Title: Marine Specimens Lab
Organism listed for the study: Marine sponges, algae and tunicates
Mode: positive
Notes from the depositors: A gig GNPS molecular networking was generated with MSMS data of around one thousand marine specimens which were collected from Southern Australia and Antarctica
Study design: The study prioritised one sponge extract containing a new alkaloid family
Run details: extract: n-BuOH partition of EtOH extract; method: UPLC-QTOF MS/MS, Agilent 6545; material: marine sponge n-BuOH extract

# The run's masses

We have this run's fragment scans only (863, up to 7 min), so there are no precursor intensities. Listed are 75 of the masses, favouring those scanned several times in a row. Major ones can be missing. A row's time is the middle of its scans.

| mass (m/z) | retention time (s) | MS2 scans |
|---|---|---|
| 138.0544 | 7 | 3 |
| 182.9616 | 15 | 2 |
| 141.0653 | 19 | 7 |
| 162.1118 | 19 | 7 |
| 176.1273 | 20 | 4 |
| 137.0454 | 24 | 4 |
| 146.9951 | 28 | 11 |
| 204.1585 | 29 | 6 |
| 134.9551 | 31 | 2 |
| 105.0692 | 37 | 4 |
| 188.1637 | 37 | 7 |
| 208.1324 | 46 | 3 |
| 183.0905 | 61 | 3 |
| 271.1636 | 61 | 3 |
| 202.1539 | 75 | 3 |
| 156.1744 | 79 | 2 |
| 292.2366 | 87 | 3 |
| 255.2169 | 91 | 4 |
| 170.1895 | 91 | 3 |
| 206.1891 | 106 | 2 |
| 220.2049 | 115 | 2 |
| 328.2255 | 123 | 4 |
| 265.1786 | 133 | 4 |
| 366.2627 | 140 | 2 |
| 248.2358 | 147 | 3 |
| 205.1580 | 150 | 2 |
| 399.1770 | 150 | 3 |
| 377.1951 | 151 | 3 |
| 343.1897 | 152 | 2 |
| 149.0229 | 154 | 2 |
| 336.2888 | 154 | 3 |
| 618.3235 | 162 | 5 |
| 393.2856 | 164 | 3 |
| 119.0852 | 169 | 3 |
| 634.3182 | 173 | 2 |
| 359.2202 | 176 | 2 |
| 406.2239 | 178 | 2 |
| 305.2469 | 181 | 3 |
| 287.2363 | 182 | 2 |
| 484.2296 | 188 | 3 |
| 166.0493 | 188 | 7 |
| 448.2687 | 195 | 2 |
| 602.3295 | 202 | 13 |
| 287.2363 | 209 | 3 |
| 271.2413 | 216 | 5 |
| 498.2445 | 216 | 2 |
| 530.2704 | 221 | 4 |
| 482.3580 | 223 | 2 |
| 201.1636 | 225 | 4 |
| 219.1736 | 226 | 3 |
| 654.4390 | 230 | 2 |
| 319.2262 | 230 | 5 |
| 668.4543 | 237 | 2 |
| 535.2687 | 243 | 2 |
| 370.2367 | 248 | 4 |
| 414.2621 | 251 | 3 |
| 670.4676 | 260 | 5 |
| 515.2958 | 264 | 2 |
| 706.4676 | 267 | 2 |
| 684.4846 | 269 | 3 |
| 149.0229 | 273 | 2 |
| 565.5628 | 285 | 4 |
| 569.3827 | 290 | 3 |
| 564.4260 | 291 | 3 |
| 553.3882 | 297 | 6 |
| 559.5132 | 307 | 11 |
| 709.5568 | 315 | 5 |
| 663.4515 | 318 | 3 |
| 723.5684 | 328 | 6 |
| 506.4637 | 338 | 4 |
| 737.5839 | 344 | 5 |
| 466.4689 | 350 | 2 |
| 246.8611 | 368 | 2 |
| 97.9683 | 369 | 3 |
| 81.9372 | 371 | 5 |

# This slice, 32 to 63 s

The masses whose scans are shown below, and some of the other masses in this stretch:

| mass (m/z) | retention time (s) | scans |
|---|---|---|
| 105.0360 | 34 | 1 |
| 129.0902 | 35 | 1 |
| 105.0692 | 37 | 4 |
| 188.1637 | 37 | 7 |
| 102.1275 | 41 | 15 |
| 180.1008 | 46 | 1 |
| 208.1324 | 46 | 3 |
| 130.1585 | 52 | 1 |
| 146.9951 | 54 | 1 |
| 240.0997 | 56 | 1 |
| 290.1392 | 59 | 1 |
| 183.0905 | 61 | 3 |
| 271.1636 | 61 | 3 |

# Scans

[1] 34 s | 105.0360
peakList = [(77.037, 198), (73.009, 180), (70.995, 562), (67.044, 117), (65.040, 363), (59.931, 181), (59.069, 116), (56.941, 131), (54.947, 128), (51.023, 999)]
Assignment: Tentative composition C4H9OS+.
Ranked candidates for C4H8OS [M+H]+: 27% 1-methylthio-2-propanone, CSCC(C)=O | 5% 3-Mercapto-2-butanone, CC(=O)C(C)S | 68% none of these
Peak formulas, by exact mass: m/z 51.023 C4H3+ | m/z 70.995 C3H3S+ | m/z 73.009 C3H5S+ (CH4O lost)

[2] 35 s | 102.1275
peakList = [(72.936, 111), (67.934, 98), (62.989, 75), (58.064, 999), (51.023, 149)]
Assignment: Likely formula C6H15N ([M+H]+, ion C6H16N+). Class: Organonitrogen compounds.
Ranked candidates for C6H15N [M+H]+: 30% Triethylamine, CCN(CC)CC | 12% Dipropylamine, CCCNCCC | 11% 1,3-Dimethylbutylamine, CC(C)CC(C)N | 8% N,N-dimethylbutylamine, CCCCN(C)C | 39% none of these
Peak formulas, by exact mass: m/z 58.064 C3H8N+ (C3H8 lost)

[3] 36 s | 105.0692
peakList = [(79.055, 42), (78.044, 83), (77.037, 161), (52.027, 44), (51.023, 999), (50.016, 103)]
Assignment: Composition C8H9+; not identified further.
Peak formulas, by exact mass: m/z 51.023 C4H3+ (C4H6 lost) | m/z 77.037 C6H5+ (C2H4 lost) | m/z 79.055 C6H7+ (C2H2 lost)

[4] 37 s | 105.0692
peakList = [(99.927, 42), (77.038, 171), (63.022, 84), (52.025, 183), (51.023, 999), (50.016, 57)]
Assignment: Composition C8H9+; not identified further.
Peak formulas, by exact mass: m/z 51.023 C4H3+ (C4H6 lost) | m/z 63.022 C5H3+ (C3H6 lost) | m/z 77.038 C6H5+ (C2H4 lost)

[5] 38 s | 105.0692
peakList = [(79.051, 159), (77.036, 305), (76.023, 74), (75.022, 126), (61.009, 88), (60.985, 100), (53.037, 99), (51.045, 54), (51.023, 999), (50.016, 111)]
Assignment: Composition C8H9+; not identified further.
Peak formulas, by exact mass: m/z 51.023 C4H3+ (C4H6 lost) | m/z 53.037 C4H5+ (C4H4 lost)

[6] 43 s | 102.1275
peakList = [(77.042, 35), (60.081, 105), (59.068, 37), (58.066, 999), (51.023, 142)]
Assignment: Likely formula C6H15N ([M+H]+, ion C6H16N+). Class: Organonitrogen compounds.
Ranked candidates: 40% Triethylamine, CCN(CC)CC as [M+H]+ | 22% trimethyl(propyl)azanium, CCC[N+](C)(C)C as [M]+ | 5% N,N-dimethylbutylamine, CCCCN(C)C as [M+H]+ | 4% diethyl(dimethyl)azanium, CC[N+](C)(C)CC as [M]+ | 29% none of these
Peak formulas, by exact mass: m/z 58.066 C3H8N+ (C3H8 lost) | m/z 60.081 C3H10N+ (C3H6 lost)

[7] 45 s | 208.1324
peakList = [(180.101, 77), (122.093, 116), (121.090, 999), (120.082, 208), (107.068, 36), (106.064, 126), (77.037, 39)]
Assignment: Composition C12H18NO2+; not identified further.
Peak formulas, by exact mass: m/z 106.064 C7H8N+ | m/z 180.101 C10H14NO2+ (C2H4 lost)

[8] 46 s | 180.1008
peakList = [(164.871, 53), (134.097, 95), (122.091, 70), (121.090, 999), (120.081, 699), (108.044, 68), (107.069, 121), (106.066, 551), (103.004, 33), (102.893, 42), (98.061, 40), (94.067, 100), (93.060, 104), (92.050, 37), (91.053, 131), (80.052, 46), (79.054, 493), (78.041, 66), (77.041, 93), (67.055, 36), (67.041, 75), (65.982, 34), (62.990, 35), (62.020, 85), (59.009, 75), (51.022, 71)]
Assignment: Likely formula C10H13NO2 ([M+H]+, ion C10H14NO2+).
Peak formulas, by exact mass: m/z 51.022 C4H3+ | m/z 79.054 C6H7+ | m/z 91.053 C7H7+ (C3H7NO2 lost) | m/z 106.066 C7H8N+ (C3H6O2 lost) | m/z 108.044 C6H6NO+ (C4H8O lost) | m/z 120.081 C8H10N+ (C2H4O2 lost) | m/z 134.097 C9H12N+ (CH2O2 lost)

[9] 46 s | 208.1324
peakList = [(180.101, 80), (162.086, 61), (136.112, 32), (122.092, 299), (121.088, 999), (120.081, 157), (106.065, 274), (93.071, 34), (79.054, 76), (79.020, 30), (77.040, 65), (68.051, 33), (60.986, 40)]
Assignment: Composition C12H18NO2+; not identified further.
Peak formulas, by exact mass: m/z 77.040 C6H5+ | m/z 79.054 C6H7+ | m/z 106.065 C7H8N+ | m/z 120.081 C8H10N+ (C4H8O2 lost) | m/z 180.101 C10H14NO2+ (C2H4 lost)

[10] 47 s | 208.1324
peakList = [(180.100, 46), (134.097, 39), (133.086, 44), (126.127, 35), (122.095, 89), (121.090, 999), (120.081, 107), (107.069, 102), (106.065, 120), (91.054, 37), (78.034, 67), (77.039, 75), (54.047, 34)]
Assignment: Composition C12H18NO2+; not identified further.
Peak formulas, by exact mass: m/z 77.039 C6H5+ | m/z 78.034 C5H4N+ | m/z 106.065 C7H8N+ | m/z 120.081 C8H10N+ (C4H8O2 lost) | m/z 180.100 C10H14NO2+ (C2H4 lost)

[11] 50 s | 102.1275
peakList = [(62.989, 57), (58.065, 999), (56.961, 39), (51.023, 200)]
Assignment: Likely formula C6H15N ([M+H]+, ion C6H16N+). Class: Organonitrogen compounds.
Ranked candidates for C6H15N [M+H]+: 30% Triethylamine, CCN(CC)CC | 11% 1,3-Dimethylbutylamine, CC(C)CC(C)N | 9% 4-methylpentan-1-amine, CC(C)CCCN | 7% N,N-dimethylbutylamine, CCCCN(C)C | 6% hexylamine, CCCCCCN | 37% none of these
Peak formulas, by exact mass: m/z 58.065 C3H8N+ (C3H8 lost)

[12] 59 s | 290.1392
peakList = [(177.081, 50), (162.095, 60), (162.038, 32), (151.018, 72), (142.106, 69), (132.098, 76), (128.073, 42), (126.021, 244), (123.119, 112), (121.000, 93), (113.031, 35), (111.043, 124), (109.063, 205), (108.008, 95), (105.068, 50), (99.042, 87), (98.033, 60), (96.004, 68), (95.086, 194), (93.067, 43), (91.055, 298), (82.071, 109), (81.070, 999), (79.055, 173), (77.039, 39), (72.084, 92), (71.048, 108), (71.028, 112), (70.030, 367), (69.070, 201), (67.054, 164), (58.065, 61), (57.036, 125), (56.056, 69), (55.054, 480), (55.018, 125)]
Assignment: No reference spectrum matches. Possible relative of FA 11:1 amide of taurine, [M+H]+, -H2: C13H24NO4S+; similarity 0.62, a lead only. Formula: undetermined. By mass alone: 95.086 C7H11+, 81.070 C6H9+, 79.055 C6H7+, 70.030 C3H4NO+, 69.070 C5H9+, 67.054 C5H7+, 58.065 C3H8N+, 55.054 C4H7+, 55.018 C3H3O+.

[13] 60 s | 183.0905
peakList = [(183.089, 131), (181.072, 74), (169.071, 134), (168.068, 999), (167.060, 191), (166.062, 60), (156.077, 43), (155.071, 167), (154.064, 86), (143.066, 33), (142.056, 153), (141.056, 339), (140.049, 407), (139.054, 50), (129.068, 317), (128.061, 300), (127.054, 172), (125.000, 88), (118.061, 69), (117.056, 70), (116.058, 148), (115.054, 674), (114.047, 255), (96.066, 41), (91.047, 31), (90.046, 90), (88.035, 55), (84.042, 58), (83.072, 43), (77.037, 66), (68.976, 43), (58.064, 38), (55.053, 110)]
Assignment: Likely formula C12H10N2 ([M+H]+, ion C12H11N2+). Class: Harmala alkaloids.
Ranked candidates for C12H10N2 [M+H]+: 32% Harman, Cc1nccc2c1[nH]c1ccccc12 | 68% none of these
Peak formulas, by exact mass: m/z 55.053 C4H7+ | m/z 77.037 C6H5+ | m/z 115.054 C9H7+ (C3H4N2 lost) | m/z 127.054 C10H7+ (C2H4N2 lost) | m/z 139.054 C11H7+ (CH4N2 lost) | m/z 140.049 C10H6N+ (C2H5N lost) | m/z 154.064 C11H8N+ (CH3N lost) | m/z 167.060 C11H7N2+ (CH4 lost)

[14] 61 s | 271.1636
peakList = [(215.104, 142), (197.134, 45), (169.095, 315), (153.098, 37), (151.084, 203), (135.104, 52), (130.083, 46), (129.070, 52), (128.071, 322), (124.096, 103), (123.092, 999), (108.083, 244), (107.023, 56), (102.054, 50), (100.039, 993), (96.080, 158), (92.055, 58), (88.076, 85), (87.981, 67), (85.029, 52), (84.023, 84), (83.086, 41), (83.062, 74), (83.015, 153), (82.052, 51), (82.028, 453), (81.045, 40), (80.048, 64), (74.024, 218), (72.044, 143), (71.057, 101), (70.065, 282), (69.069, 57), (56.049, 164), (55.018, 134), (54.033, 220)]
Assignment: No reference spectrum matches. Ranked ion formulas (unconfirmed): C13H23N2O4+, score 0.28. By mass alone: 123.092 C7H11N2+, 102.054 C4H8NO2+, 88.076 C4H10NO+, 74.024 C2H4NO2+, 72.044 C3H6NO+, 70.065 C4H8N+, 69.069 C5H9+, 56.049 C3H6N+, 55.018 C3H3O+, 54.033 C3H4N+. Commonly read as 70.065 (proline immonium), though other structures fit.

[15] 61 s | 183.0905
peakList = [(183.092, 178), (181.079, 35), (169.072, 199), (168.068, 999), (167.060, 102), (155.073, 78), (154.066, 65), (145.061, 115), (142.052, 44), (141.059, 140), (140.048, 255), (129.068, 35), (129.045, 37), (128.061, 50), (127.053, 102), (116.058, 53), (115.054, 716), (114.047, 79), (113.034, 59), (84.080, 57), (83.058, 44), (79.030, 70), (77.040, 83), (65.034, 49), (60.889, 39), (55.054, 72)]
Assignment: Likely formula C12H10N2 ([M+H]+, ion C12H11N2+).
Ranked candidates for C12H10N2 [M+H]+: 32% Harman, Cc1nccc2c1[nH]c1ccccc12 | 68% none of these
Peak formulas, by exact mass: m/z 55.054 C4H7+ | m/z 79.030 C4H3N2+ | m/z 115.054 C9H7+ (C3H4N2 lost) | m/z 127.053 C10H7+ (C2H4N2 lost) | m/z 140.048 C10H6N+ (C2H5N lost) | m/z 154.066 C11H8N+ (CH3N lost) | m/z 167.060 C11H7N2+ (CH4 lost) | m/z 183.092 C12H11N2+ (precursor)

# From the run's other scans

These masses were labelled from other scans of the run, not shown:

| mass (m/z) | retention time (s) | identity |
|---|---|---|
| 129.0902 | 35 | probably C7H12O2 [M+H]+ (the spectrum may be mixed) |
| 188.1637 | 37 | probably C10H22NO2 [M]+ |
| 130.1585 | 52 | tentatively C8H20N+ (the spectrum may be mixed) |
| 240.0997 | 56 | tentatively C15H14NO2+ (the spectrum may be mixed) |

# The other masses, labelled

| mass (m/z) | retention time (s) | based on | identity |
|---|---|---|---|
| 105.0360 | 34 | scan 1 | tentatively C4H9OS+ |
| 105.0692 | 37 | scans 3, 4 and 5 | C8H9+ |
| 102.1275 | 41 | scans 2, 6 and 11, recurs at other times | probably C6H15N [M+H]+ (perhaps background, or a peak's tail) |
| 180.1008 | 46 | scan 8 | probably C10H13NO2 [M+H]+ |
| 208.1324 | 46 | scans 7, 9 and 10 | C12H18NO2+ |
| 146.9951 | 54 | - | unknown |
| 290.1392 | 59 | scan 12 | unknown |
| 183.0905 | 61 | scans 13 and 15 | probably C12H10N2 [M+H]+ |
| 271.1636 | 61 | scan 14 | unknown |